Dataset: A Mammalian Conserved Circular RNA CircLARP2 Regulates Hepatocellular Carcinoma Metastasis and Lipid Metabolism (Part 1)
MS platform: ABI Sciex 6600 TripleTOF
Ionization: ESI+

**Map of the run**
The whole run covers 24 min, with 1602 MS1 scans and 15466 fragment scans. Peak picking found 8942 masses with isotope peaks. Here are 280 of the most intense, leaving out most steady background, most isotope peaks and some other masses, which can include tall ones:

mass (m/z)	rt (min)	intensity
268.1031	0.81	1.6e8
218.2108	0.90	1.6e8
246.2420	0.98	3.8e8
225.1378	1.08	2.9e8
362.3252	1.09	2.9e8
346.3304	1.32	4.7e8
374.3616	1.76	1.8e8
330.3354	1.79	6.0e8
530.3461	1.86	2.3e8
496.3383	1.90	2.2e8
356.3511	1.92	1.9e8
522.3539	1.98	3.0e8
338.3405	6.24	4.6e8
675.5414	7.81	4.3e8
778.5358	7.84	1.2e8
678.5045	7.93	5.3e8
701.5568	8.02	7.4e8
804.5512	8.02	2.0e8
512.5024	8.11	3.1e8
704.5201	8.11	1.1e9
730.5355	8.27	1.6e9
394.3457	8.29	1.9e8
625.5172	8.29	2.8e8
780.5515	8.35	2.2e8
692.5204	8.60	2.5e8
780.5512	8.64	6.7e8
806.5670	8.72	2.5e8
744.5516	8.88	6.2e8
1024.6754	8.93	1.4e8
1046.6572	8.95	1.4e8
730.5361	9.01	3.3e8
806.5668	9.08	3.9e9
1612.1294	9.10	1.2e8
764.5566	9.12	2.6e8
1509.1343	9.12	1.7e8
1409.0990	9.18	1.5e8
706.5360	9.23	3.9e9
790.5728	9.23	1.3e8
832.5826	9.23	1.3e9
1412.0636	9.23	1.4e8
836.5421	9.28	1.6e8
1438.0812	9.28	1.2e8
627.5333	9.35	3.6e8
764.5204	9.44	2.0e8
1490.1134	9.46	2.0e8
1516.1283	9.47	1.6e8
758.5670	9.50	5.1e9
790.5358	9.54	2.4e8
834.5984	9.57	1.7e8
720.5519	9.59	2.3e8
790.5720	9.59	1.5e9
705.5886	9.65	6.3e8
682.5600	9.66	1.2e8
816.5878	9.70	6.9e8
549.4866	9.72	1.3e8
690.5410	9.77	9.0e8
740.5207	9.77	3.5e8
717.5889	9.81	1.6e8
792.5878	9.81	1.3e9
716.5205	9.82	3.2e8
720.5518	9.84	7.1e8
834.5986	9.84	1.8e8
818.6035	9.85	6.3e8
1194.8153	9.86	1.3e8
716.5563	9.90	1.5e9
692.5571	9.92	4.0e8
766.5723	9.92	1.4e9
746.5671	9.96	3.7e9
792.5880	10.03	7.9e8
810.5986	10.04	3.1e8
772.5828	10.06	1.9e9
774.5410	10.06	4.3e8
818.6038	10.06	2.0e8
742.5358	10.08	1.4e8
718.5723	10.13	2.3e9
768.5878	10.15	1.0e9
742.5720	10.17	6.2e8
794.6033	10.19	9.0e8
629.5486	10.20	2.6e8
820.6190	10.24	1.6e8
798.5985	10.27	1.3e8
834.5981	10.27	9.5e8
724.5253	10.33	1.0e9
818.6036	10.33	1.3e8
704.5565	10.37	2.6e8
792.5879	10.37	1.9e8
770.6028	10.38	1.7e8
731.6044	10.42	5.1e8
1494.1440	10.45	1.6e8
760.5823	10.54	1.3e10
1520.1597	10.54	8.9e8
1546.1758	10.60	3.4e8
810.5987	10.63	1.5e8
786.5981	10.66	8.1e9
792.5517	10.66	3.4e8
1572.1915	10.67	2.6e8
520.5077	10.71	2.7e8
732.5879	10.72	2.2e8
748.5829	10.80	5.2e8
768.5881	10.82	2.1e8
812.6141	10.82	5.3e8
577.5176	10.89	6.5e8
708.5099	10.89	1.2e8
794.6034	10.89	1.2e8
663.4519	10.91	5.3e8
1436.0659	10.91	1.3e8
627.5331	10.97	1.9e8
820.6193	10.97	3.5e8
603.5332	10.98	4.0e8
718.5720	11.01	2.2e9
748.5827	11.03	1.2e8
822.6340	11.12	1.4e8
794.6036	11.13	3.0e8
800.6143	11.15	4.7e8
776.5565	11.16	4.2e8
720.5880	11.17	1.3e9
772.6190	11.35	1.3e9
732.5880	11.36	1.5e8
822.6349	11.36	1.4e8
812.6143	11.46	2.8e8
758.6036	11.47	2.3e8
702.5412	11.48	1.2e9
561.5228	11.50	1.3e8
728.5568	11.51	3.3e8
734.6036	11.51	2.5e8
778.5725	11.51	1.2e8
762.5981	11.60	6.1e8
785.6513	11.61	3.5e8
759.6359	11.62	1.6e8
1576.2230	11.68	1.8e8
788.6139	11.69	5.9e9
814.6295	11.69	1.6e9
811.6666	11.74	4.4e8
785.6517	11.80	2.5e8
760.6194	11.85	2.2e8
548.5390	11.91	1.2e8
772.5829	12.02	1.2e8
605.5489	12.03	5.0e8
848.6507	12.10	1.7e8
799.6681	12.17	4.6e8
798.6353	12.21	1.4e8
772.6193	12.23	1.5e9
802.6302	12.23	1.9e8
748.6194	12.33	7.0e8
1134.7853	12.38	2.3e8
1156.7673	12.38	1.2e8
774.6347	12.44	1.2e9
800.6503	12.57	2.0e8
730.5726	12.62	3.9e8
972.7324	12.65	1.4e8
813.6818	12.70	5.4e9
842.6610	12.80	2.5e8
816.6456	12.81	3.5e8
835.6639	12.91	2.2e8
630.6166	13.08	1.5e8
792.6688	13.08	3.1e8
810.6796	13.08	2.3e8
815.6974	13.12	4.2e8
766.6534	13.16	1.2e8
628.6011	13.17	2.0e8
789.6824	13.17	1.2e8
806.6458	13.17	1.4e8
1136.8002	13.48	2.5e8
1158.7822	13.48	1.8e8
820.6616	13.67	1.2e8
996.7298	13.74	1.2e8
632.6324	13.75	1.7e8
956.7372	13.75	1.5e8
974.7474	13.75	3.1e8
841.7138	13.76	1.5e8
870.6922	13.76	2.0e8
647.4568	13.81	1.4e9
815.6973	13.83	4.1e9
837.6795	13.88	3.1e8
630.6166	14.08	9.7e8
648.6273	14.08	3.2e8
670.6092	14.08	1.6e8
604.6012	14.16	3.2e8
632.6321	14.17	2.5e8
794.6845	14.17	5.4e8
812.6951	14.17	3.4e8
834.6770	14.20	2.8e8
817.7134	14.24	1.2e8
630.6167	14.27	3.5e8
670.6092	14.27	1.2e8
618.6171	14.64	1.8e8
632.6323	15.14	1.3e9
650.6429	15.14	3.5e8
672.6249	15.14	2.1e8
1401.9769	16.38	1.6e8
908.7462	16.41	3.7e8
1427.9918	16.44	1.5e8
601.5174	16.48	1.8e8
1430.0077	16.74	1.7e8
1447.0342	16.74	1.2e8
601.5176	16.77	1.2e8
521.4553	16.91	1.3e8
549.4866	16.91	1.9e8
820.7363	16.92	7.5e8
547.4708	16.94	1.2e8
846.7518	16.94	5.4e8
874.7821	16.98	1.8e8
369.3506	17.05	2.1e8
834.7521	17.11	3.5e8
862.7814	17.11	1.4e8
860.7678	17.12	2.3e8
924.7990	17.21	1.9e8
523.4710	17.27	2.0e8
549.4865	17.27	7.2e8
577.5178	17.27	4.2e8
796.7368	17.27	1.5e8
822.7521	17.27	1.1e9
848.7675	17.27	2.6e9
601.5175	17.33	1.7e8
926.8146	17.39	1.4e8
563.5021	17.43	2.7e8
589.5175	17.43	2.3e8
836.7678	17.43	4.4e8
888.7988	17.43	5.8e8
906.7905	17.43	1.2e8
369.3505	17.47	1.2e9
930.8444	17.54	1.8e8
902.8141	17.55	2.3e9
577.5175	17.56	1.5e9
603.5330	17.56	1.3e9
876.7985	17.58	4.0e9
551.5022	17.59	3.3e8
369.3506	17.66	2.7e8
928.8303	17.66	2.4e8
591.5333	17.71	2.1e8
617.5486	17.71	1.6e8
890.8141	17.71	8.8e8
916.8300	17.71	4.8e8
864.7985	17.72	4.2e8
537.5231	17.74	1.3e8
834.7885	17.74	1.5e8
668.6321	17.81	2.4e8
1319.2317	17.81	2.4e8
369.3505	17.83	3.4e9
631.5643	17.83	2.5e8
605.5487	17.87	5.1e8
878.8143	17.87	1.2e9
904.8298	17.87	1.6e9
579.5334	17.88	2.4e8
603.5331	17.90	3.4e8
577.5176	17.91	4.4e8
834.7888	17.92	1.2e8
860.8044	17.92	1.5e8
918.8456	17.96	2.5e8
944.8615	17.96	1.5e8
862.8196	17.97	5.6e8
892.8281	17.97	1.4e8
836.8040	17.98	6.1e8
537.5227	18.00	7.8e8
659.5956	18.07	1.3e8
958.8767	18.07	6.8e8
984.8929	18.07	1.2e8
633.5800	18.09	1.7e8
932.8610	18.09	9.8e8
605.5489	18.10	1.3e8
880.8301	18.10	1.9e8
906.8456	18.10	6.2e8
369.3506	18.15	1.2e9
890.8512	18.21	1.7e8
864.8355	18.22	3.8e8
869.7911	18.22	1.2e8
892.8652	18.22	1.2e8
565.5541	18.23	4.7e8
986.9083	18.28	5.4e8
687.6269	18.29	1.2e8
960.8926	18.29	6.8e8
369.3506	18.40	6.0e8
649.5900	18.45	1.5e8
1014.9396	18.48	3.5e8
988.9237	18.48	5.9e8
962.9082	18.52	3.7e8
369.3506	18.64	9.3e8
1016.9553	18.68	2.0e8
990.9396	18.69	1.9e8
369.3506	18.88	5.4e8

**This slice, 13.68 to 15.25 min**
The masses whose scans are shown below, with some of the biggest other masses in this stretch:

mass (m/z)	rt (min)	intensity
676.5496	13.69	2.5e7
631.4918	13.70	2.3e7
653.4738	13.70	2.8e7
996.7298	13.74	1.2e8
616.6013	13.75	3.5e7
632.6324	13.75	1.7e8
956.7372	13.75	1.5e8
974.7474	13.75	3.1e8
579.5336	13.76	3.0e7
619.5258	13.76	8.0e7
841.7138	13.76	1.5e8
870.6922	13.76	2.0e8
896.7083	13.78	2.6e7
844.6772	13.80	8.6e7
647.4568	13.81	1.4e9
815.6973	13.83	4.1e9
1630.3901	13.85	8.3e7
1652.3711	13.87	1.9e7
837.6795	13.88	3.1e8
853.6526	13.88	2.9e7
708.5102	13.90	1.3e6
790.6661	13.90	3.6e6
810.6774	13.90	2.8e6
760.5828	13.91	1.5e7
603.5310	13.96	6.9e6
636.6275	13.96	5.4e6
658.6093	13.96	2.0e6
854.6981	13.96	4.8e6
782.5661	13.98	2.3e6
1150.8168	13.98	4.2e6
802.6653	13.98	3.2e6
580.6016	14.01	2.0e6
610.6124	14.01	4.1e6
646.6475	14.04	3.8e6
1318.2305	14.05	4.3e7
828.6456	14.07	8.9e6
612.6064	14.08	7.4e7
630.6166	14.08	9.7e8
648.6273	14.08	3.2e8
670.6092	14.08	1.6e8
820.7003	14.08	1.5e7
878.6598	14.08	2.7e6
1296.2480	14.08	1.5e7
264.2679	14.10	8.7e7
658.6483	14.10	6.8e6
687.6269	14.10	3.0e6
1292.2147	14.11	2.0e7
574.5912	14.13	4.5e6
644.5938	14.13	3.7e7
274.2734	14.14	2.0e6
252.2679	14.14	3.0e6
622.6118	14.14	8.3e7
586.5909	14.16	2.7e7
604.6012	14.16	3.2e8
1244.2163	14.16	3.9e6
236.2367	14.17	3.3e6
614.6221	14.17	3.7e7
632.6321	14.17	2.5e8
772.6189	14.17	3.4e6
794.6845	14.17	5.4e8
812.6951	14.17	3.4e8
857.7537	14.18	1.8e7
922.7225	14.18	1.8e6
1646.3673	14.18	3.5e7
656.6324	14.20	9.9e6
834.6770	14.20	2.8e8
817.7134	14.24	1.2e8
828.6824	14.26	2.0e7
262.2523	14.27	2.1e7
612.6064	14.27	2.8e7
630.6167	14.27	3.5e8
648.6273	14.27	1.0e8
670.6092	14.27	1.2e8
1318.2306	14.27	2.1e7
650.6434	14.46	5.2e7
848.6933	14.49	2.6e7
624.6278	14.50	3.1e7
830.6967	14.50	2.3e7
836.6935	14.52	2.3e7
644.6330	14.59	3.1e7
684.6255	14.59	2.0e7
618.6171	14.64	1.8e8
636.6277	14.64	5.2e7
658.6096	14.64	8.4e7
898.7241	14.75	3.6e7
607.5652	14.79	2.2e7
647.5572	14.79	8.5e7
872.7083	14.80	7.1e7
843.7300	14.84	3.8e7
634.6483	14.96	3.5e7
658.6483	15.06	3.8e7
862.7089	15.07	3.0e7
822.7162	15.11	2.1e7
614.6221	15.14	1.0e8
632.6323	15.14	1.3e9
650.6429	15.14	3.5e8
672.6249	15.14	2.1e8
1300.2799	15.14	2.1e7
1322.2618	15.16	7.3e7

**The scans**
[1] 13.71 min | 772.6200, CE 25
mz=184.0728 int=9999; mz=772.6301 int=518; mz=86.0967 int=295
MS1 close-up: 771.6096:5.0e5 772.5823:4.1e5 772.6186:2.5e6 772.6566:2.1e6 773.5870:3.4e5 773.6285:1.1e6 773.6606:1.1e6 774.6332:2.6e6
Lipid PC O-36:2 (C44H86NO7P, [M+H]+); chains and positions are not fixed.

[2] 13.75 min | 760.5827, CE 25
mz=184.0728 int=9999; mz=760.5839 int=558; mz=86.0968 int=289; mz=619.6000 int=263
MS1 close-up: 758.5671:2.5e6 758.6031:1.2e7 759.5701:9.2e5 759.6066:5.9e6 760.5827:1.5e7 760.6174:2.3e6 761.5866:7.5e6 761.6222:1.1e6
C42H83NO8P+; most likely C42H82NO8P as [M+H]+. No structure assigned.

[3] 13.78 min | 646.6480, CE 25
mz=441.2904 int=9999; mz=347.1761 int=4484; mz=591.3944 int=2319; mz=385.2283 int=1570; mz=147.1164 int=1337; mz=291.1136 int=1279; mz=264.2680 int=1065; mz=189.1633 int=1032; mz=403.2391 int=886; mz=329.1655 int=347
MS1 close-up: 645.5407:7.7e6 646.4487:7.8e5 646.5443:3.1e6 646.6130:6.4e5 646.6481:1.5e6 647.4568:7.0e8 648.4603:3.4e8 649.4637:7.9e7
Ion formula probably C43H84NO2+. The call may need more than this one scan. Much of the strong signal is not assigned to this ion. The spectrum may be mixed.

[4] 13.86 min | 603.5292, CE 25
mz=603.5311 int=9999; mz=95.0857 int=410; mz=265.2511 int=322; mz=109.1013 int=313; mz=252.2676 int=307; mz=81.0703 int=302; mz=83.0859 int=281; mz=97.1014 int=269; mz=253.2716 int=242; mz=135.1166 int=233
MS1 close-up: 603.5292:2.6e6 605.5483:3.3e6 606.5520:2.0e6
Fragments with one fitting formula: 109.1013 C8H13+, 97.1014 C7H13+, 95.0857 C7H11+, 83.0859 C6H11+, 81.0703 C6H9+.

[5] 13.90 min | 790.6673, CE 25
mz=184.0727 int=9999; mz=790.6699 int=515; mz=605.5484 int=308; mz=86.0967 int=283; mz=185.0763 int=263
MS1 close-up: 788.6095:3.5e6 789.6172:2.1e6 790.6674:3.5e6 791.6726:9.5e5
ether phosphatidylcholine; PC O-37:0; C45H92NO7P; [M+H]+.

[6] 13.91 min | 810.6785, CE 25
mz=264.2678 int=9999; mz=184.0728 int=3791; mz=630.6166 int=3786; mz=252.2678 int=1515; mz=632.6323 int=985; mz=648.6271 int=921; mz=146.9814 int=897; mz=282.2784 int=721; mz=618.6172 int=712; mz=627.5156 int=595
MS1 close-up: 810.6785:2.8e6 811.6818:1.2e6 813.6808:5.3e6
Level 3: HexCer 18:1;O2/24:1 | C48H91NO8 | [M+H]+.

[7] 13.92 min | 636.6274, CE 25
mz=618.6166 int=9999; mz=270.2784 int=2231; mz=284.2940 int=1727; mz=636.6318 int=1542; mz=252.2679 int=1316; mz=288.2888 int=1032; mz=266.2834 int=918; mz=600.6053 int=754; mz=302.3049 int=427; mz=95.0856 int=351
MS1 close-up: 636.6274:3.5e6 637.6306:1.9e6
A weak lead: Cer 41:1;O2, C41H81NO3, [M+H]+.

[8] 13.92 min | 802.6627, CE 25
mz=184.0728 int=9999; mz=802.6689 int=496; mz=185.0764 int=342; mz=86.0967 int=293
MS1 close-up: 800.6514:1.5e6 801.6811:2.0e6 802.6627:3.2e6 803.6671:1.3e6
Likely the lipid PC O-38:1 (C46H92NO7P, [M+H]+).

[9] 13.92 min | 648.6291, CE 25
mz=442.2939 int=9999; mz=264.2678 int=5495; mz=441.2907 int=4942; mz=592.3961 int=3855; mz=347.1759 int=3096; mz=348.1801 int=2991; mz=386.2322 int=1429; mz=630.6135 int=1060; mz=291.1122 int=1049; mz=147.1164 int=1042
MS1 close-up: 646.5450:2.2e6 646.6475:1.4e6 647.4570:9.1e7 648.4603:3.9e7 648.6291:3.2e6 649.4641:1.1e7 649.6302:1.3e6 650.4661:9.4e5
The ion is C42H82NO3+. The spectrum may be mixed.

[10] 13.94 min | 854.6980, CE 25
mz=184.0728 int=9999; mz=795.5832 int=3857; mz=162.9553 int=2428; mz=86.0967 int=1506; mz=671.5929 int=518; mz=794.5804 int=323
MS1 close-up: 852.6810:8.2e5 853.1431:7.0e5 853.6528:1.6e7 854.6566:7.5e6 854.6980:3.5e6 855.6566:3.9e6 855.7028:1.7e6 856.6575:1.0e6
C50H97NO7P+; most likely C50H96NO7P as [M+H]+. No structure assigned. Likely class: Glycerophospholipids. The spectrum may be mixed.

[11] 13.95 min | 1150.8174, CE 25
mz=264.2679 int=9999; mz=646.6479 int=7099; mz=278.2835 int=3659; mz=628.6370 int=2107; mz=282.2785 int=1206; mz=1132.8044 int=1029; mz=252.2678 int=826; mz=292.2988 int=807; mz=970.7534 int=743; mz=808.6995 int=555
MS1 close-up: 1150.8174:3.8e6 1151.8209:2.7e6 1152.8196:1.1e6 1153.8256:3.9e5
C61H116NO18+; most likely C61H115NO18 as [M+H]+. No structure assigned. Likely class: Sphingolipids.
Structure candidates for C61H115NO18 [M+H]+, most likely first:
  CCCCCCCCCCCCCC=CC(O)C(COC1OC(CO)C(OC2OC(CO)C(OC3OC(CO)C(O)C(O)C3O)C(O)C2O)C(O)C1O)NC(=O)CCCCCCCCCCCCCCCCCCCCCCCC (15%)
  CCCCCCCCCCCCCCCCCCCCCCCC(=O)NC(COC1OC(COC2OC(COC3OC(CO)C(O)C(O)C3O)C(O)C(O)C2O)C(O)C(O)C1O)C(O)C=CCCCCCCCCCCCC(C)C (11%)
  something else (74%)

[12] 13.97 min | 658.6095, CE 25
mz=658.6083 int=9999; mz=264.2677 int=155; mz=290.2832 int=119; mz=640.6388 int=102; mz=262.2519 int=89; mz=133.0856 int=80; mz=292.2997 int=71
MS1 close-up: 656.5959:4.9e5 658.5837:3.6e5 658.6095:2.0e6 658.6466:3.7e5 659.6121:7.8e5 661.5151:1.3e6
Comes out with scan 7, and the two masses fit one molecule, C41H81NO3, as [M+H]+ there and [M+Na]+ here. The ion is then C41H81NNaO3+.

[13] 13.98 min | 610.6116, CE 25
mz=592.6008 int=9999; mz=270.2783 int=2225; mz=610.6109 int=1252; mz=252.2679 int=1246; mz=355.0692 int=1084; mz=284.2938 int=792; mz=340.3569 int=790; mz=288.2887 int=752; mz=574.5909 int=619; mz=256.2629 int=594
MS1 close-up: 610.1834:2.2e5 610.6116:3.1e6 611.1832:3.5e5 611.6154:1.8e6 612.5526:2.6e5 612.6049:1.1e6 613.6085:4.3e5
The ion is C39H80NO3+.

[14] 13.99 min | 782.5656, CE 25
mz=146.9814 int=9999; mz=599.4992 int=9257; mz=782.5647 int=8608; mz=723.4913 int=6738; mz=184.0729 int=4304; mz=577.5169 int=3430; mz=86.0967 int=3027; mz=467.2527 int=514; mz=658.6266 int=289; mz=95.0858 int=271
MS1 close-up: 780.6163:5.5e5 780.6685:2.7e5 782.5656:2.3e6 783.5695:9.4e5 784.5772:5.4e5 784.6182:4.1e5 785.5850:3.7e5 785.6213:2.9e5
The ion is C42H82NNaO8P+. Likely class: Glycerophospholipids.

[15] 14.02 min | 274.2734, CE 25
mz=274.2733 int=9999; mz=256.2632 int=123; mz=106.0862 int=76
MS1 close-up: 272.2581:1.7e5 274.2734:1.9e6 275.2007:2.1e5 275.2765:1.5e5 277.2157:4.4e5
Precursor loses H2O to 256.2632. The ion is C16H36NO2+. This scan alone may not settle the call.
Structure candidates, most likely first:
  Palmitic acid, CCCCCCCCCCCCCCCC(=O)O as [M+NH4]+ (12%)
  Lauryldiethanolamine, CCCCCCCCCCCCN(CCO)CCO as [M+H]+ (5%)
  something else (83%)

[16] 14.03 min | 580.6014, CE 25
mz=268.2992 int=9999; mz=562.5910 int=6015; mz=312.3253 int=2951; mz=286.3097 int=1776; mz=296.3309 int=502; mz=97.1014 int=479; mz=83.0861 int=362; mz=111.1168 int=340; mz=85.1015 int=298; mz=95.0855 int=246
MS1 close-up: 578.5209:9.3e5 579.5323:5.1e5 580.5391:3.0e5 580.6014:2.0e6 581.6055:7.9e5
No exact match. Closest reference: Cer 38:0;O2 ([M+H]+ 596.5976), shifted by -15.9949 (-O). Formula C38H77NO2, [M+H]+. Suggests one oxygen fewer (a deoxy form). Treat the relationship as a lead only.

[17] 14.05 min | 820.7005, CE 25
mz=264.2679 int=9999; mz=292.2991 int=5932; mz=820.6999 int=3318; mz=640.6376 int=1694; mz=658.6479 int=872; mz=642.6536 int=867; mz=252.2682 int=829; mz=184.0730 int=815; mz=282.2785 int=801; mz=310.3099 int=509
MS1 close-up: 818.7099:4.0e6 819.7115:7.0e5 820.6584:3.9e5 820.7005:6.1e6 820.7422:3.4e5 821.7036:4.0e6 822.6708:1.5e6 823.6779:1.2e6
C50H94NO7+; most likely C50H95NO8 as [M+H-H2O]+. No structure assigned.

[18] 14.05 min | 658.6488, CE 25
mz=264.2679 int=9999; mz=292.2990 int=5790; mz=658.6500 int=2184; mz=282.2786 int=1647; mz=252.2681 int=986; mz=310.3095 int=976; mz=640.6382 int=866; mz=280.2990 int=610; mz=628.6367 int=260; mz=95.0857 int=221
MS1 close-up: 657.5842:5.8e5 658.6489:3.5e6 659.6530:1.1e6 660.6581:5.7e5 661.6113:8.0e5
Level 3: Cer 44:2;O2 | C44H85NO3 | [M+H-H2O]+.

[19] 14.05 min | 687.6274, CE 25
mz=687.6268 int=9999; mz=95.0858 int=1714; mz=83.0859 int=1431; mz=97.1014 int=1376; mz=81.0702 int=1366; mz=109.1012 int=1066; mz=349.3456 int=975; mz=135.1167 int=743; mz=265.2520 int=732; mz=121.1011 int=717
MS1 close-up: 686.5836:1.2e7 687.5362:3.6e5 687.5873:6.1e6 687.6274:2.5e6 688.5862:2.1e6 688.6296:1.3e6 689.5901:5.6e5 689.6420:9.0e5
C45H83O4+; most likely C45H84O5 as [M+H-H2O]+. No structure assigned. Likely class: Glycerolipids.

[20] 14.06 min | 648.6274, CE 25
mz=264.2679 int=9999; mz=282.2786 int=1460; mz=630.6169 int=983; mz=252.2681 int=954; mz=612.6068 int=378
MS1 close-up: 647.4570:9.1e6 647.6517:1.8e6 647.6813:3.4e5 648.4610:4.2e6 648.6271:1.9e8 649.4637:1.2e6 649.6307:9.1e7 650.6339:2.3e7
[M+H]+ of Cer 18:1;O2/24:1, C42H81NO3 (rule-based lipid annotation).

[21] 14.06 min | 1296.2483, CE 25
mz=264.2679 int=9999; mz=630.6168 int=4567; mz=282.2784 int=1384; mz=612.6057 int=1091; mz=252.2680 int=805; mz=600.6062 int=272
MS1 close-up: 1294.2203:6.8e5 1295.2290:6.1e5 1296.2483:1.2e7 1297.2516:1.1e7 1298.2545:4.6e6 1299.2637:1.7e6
Appears at about the same time as scan 20, and together they fit one molecule, C42H81NO3, as [M+H]+ there and [2M+H]+ here. That would make the ion C84H163N2O6+.

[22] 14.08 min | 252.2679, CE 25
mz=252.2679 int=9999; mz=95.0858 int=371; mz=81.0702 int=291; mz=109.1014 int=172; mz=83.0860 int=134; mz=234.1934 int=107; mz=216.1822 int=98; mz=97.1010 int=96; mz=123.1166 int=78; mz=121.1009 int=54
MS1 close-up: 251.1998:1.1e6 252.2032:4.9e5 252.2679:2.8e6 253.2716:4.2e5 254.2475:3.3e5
The ion is C17H34N+. May be an in-source fragment.

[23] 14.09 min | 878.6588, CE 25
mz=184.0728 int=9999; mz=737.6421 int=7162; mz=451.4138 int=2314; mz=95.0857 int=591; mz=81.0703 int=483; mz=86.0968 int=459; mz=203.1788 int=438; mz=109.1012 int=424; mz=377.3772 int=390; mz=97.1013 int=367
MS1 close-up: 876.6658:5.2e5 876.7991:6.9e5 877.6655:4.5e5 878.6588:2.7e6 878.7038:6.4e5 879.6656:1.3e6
The ion is C51H93NO8P+. Likely class: Glycerophospholipids.

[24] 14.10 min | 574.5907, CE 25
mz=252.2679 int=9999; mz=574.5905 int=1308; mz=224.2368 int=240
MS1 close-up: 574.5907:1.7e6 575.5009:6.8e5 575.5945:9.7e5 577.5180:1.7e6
Ion formula probably C39H76NO+. Another ion of the same compound would help confirm this.

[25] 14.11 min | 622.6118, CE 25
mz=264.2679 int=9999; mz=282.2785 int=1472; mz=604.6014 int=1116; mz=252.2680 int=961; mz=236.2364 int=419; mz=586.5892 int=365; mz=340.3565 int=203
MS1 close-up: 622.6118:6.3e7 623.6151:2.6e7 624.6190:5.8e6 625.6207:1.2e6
Lipid: Cer 18:1;O2/22:0 (C40H79NO3, [M+H]+).

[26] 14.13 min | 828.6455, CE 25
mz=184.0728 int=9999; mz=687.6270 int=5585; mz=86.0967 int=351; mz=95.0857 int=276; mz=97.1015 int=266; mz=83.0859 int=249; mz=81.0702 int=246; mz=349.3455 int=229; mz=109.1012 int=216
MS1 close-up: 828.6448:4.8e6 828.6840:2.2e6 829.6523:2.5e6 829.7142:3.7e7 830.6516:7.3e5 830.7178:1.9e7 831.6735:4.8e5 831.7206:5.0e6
The ion is C47H91NO8P+. Likely class: Glycerophospholipids.

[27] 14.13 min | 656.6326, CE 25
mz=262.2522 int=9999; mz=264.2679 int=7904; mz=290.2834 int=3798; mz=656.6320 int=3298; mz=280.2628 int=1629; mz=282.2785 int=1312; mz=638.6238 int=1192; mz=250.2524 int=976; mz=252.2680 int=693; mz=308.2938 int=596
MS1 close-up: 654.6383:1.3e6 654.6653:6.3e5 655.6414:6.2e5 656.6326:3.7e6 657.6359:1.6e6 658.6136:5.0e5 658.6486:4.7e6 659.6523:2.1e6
[M+H-H2O]+ of Cer 44:3;O2, C44H83NO3 (rule-based lipid annotation).

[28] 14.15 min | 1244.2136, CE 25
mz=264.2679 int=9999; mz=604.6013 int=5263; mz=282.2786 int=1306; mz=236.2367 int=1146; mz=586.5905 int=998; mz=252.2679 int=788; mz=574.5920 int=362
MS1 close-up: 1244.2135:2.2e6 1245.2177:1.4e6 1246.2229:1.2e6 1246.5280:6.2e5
Appears at about the same time as scan 25, and the two masses fit one molecule, C40H79NO3, as [M+H]+ there and [2M+H]+ here. The ion is then C80H159N2O6+.

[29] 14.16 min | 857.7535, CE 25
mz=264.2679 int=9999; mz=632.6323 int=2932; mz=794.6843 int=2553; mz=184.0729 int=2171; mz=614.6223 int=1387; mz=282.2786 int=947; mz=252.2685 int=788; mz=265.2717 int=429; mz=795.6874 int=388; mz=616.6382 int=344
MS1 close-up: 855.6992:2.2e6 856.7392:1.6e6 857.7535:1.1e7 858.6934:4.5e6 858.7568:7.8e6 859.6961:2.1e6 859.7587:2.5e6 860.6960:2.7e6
Lipid HexCer 44:1;O2 (C50H97NO8, [M+NH4]+); chains and positions are not fixed.

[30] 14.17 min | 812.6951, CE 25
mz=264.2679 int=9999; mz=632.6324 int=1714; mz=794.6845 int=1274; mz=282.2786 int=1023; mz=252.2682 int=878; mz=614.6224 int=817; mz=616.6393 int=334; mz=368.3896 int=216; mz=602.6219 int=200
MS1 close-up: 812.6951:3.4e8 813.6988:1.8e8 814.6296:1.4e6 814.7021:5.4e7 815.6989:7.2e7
The fragments point to hexosylceramide: HexCer 18:1;O2/24:0, C48H93NO8, [M+H]+.

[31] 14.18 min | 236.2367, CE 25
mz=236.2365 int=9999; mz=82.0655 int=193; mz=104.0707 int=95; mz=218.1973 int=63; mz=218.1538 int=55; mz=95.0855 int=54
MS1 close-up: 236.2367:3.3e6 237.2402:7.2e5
The ion is C16H30N+.

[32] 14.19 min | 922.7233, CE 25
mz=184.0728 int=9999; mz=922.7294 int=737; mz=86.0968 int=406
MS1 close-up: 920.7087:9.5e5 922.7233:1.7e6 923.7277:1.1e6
Lipid PC 46:4 (C54H100NO8P, [M+H]+); chains and positions are not fixed.

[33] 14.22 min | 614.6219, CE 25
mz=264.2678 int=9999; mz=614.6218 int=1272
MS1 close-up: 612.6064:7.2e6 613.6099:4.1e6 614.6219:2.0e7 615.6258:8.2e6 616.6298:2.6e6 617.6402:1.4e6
C42H80NO+; most likely C42H83NO3 as [M+H-2H2O]+. No structure assigned.

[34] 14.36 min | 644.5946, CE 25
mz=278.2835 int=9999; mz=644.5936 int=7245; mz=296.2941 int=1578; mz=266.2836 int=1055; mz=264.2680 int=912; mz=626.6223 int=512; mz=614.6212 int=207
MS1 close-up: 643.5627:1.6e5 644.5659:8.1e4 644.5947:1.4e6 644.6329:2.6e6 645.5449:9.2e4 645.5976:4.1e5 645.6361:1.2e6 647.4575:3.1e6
This mass peaks at the same time as that of scan 25, and together they fit one molecule, C40H79NO3, as [M+H]+ there and [M+Na]+ here. A weak lead: Cer 40:1;O2, C40H79NO3, [M+Na]+. Another ion of the same compound would help confirm this. The spectrum may be mixed.

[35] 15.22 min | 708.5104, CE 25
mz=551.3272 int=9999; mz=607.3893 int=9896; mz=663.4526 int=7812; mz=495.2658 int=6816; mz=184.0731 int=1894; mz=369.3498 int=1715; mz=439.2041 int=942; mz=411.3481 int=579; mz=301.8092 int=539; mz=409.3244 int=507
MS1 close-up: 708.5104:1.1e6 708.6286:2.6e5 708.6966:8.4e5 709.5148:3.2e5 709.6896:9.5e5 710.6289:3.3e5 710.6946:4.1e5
Formula candidates: C44H71NO4P+ 0.14. The spectrum may be mixed.

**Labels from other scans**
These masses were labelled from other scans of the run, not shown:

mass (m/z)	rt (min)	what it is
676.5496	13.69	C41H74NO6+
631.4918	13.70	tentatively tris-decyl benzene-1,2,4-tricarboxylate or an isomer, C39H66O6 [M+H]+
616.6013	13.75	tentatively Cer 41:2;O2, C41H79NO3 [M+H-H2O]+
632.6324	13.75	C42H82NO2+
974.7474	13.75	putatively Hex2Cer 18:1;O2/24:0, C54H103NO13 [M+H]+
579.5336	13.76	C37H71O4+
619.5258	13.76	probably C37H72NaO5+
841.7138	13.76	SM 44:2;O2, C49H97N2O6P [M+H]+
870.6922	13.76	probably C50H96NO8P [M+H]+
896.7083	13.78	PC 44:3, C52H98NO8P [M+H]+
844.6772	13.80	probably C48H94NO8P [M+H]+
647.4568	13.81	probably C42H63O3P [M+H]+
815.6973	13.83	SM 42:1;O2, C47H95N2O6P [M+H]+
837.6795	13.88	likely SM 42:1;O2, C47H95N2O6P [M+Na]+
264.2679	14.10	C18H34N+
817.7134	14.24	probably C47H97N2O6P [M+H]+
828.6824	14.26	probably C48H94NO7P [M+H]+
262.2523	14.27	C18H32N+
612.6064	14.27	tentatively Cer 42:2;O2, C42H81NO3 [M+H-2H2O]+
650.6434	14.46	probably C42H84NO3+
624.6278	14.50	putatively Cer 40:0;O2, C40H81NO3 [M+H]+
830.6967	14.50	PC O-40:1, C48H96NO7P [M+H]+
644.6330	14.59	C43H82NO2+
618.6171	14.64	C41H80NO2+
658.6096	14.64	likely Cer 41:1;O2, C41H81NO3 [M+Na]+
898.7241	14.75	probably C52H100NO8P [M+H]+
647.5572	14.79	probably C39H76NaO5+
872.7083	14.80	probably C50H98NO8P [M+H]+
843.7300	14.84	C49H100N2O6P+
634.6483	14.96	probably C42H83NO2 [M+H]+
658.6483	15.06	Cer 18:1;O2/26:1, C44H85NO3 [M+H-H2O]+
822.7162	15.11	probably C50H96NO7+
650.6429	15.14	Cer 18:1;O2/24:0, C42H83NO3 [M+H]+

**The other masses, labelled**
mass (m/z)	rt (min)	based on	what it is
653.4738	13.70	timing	probably [M+Na]+ of the molecule that gives 631.4918 (tentatively tris-decyl benzene-1,2,4-tricarboxylate or an isomer)
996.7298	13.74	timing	probably [M+Na]+ of the molecule that gives 974.7474 (putatively Hex2Cer 18:1;O2/24:0)
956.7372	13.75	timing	probably [M+H-H2O]+ of the molecule that gives 974.7474 (putatively Hex2Cer 18:1;O2/24:0)
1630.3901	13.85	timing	probably [2M+H]+ of the molecule that gives 815.6973 (SM 42:1;O2)
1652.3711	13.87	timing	probably [2M+Na]+ of the molecule that gives 815.6973 (SM 42:1;O2)
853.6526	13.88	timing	probably [M+K]+ of the molecule that gives 837.6795 (likely SM 42:1;O2)
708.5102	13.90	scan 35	no label
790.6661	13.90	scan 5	PC O-37:0, C45H92NO7P [M+H]+
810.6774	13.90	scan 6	HexCer 18:1;O2/24:1, C48H91NO8 [M+H]+
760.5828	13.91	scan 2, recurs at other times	probably C42H82NO8P [M+H]+ (perhaps background, or a peak's tail)
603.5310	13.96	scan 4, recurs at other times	no label (perhaps background, or a peak's tail)
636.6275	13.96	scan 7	tentatively Cer 41:1;O2, C41H81NO3 [M+H]+
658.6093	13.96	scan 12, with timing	probably [M+Na]+ of the molecule that gives 636.6275 (tentatively Cer 41:1;O2)
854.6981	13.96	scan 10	probably C50H96NO7P [M+H]+ (the spectrum may be mixed)
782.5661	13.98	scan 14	C42H82NNaO8P+
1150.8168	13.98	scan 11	probably C61H115NO18 [M+H]+
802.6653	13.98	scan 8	likely PC O-38:1, C46H92NO7P [M+H]+
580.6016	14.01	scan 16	probably C38H77NO2 [M+H]+
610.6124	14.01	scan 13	probably C39H80NO3+
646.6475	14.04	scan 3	tentatively C43H84NO2+ (the spectrum may be mixed)
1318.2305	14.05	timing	probably [2M+Na]+ of the molecule that gives 648.6273 (Cer 18:1;O2/24:1)
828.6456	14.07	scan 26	C47H91NO8P+
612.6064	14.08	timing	probably [M+H-2H2O]+ of the molecule that gives 648.6273 (Cer 18:1;O2/24:1)
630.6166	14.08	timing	probably [M+H-H2O]+ of the molecule that gives 648.6273 (Cer 18:1;O2/24:1)
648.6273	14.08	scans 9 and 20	Cer 18:1;O2/24:1, C42H81NO3 [M+H]+
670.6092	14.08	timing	probably [M+Na]+ of the molecule that gives 648.6273 (Cer 18:1;O2/24:1)
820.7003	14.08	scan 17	probably C50H95NO8 [M+H-H2O]+
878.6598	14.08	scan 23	C51H93NO8P+
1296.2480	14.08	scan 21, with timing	probably [2M+H]+ of the molecule that gives 648.6273 (Cer 18:1;O2/24:1)
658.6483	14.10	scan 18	Cer 44:2;O2, C44H85NO3 [M+H-H2O]+
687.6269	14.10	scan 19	probably C45H84O5 [M+H-H2O]+
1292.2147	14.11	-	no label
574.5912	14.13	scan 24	tentatively C39H76NO+
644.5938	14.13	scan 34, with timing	probably [M+Na]+ of the molecule that gives 622.6118 (Cer 18:1;O2/22:0)
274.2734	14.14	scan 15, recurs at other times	probably C16H36NO2+ (perhaps background, or a peak's tail)
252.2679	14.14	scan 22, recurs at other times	C17H34N+ (perhaps background, or a peak's tail)
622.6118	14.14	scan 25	Cer 18:1;O2/22:0, C40H79NO3 [M+H]+
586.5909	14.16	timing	probably [M+H-2H2O]+ of the molecule that gives 622.6118 (Cer 18:1;O2/22:0)
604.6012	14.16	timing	probably [M+H-H2O]+ of the molecule that gives 622.6118 (Cer 18:1;O2/22:0)
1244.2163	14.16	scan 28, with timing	probably [2M+H]+ of the molecule that gives 622.6118 (Cer 18:1;O2/22:0)
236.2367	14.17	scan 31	C16H30N+
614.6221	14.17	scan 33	probably C42H83NO3 [M+H-2H2O]+
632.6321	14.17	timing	probably an in-source fragment of the molecule that gives 812.6951 (HexCer 18:1;O2/24:0)
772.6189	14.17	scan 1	PC O-36:2, C44H86NO7P [M+H]+
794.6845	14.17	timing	probably [M+H-H2O]+ of the molecule that gives 812.6951 (HexCer 18:1;O2/24:0)
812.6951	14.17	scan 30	HexCer 18:1;O2/24:0, C48H93NO8 [M+H]+
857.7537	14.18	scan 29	HexCer 44:1;O2, C50H97NO8 [M+NH4]+
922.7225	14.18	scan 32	PC 46:4, C54H100NO8P [M+H]+
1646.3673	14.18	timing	probably [2M+Na]+ of the molecule that gives 812.6951 (HexCer 18:1;O2/24:0)
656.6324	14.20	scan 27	Cer 44:3;O2, C44H83NO3 [M+H-H2O]+
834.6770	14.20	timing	probably [M+Na]+ of the molecule that gives 812.6951 (HexCer 18:1;O2/24:0)
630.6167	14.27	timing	probably [M+H-H2O]+ of the molecule that gives 612.6064 (tentatively Cer 42:2;O2)
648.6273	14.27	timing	probably [M+H]+ of the molecule that gives 612.6064 (tentatively Cer 42:2;O2)
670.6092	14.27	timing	probably [M+Na]+ of the molecule that gives 612.6064 (tentatively Cer 42:2;O2)
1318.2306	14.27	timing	probably [2M+Na]+ of the molecule that gives 612.6064 (tentatively Cer 42:2;O2)
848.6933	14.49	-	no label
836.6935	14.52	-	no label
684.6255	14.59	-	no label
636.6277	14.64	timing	probably [M+H]+ of the molecule that gives 658.6096 (likely Cer 41:1;O2)
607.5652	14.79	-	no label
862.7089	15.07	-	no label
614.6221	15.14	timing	probably [M+H-2H2O]+ of the molecule that gives 650.6429 (Cer 18:1;O2/24:0)
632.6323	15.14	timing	probably [M+H-H2O]+ of the molecule that gives 650.6429 (Cer 18:1;O2/24:0)
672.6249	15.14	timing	probably [M+Na]+ of the molecule that gives 650.6429 (Cer 18:1;O2/24:0)
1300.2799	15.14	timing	probably [2M+H]+ of the molecule that gives 650.6429 (Cer 18:1;O2/24:0)
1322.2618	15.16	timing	probably [2M+Na]+ of the molecule that gives 650.6429 (Cer 18:1;O2/24:0)

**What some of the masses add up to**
- At 13.70 min, 2 masses probably come from one molecule, tentatively tris-decyl benzene-1,2,4-tricarboxylate or an isomer (C39H66O6): 631.4918 [M+H]+ and 653.4738 [M+Na]+.
- At 13.75 min, 3 masses probably come from one molecule, putatively Hex2Cer 18:1;O2/24:0 (C54H103NO13): 974.7474 [M+H]+, 996.7298 [M+Na]+ and 956.7372 [M+H-H2O]+.
- At 13.83 min, 3 masses probably come from one molecule, SM 42:1;O2 (C47H95N2O6P): 815.6973 [M+H]+, 1630.3901 [2M+H]+ and 1652.3711 [2M+Na]+.
- At 13.88 min, 2 masses probably come from one molecule, likely SM 42:1;O2 (C47H95N2O6P): 837.6795 [M+Na]+ and 853.6526 [M+K]+.
- At 13.96 min, 2 masses probably come from one molecule, tentatively Cer 41:1;O2 (C41H81NO3): 636.6275 [M+H]+ and 658.6093 [M+Na]+.
- At 14.08 min, 6 masses probably come from one molecule, Cer 18:1;O2/24:1 (C42H81NO3): 648.6273 [M+H]+, 670.6092 [M+Na]+, 630.6166 [M+H-H2O]+, 612.6064 [M+H-2H2O]+, 1296.2480 [2M+H]+ and 1318.2305 [2M+Na]+.
- At 14.14 min, 5 masses probably come from one molecule, Cer 18:1;O2/22:0 (C40H79NO3): 622.6118 [M+H]+, 644.5938 [M+Na]+, 604.6012 [M+H-H2O]+, 586.5909 [M+H-2H2O]+ and 1244.2163 [2M+H]+.
- At 14.17 min, 5 masses probably come from one molecule, HexCer 18:1;O2/24:0 (C48H93NO8): 812.6951 [M+H]+, 834.6770 [M+Na]+, 794.6845 [M+H-H2O]+, 1646.3673 [2M+Na]+ and 632.6321 fragment.
- At 14.27 min, 5 masses probably come from one molecule, tentatively Cer 42:2;O2 (C42H81NO3): 612.6064 [M+H-2H2O]+, 648.6273 [M+H]+, 670.6092 [M+Na]+, 630.6167 [M+H-H2O]+ and 1318.2306 [2M+Na]+.
- At 14.64 min, 2 masses probably come from one molecule, likely Cer 41:1;O2 (C41H81NO3): 658.6096 [M+Na]+ and 636.6277 [M+H]+.
- At 15.14 min, 6 masses probably come from one molecule, Cer 18:1;O2/24:0 (C42H83NO3): 650.6429 [M+H]+, 672.6249 [M+Na]+, 632.6323 [M+H-H2O]+, 614.6221 [M+H-2H2O]+, 1300.2799 [2M+H]+ and 1322.2618 [2M+Na]+.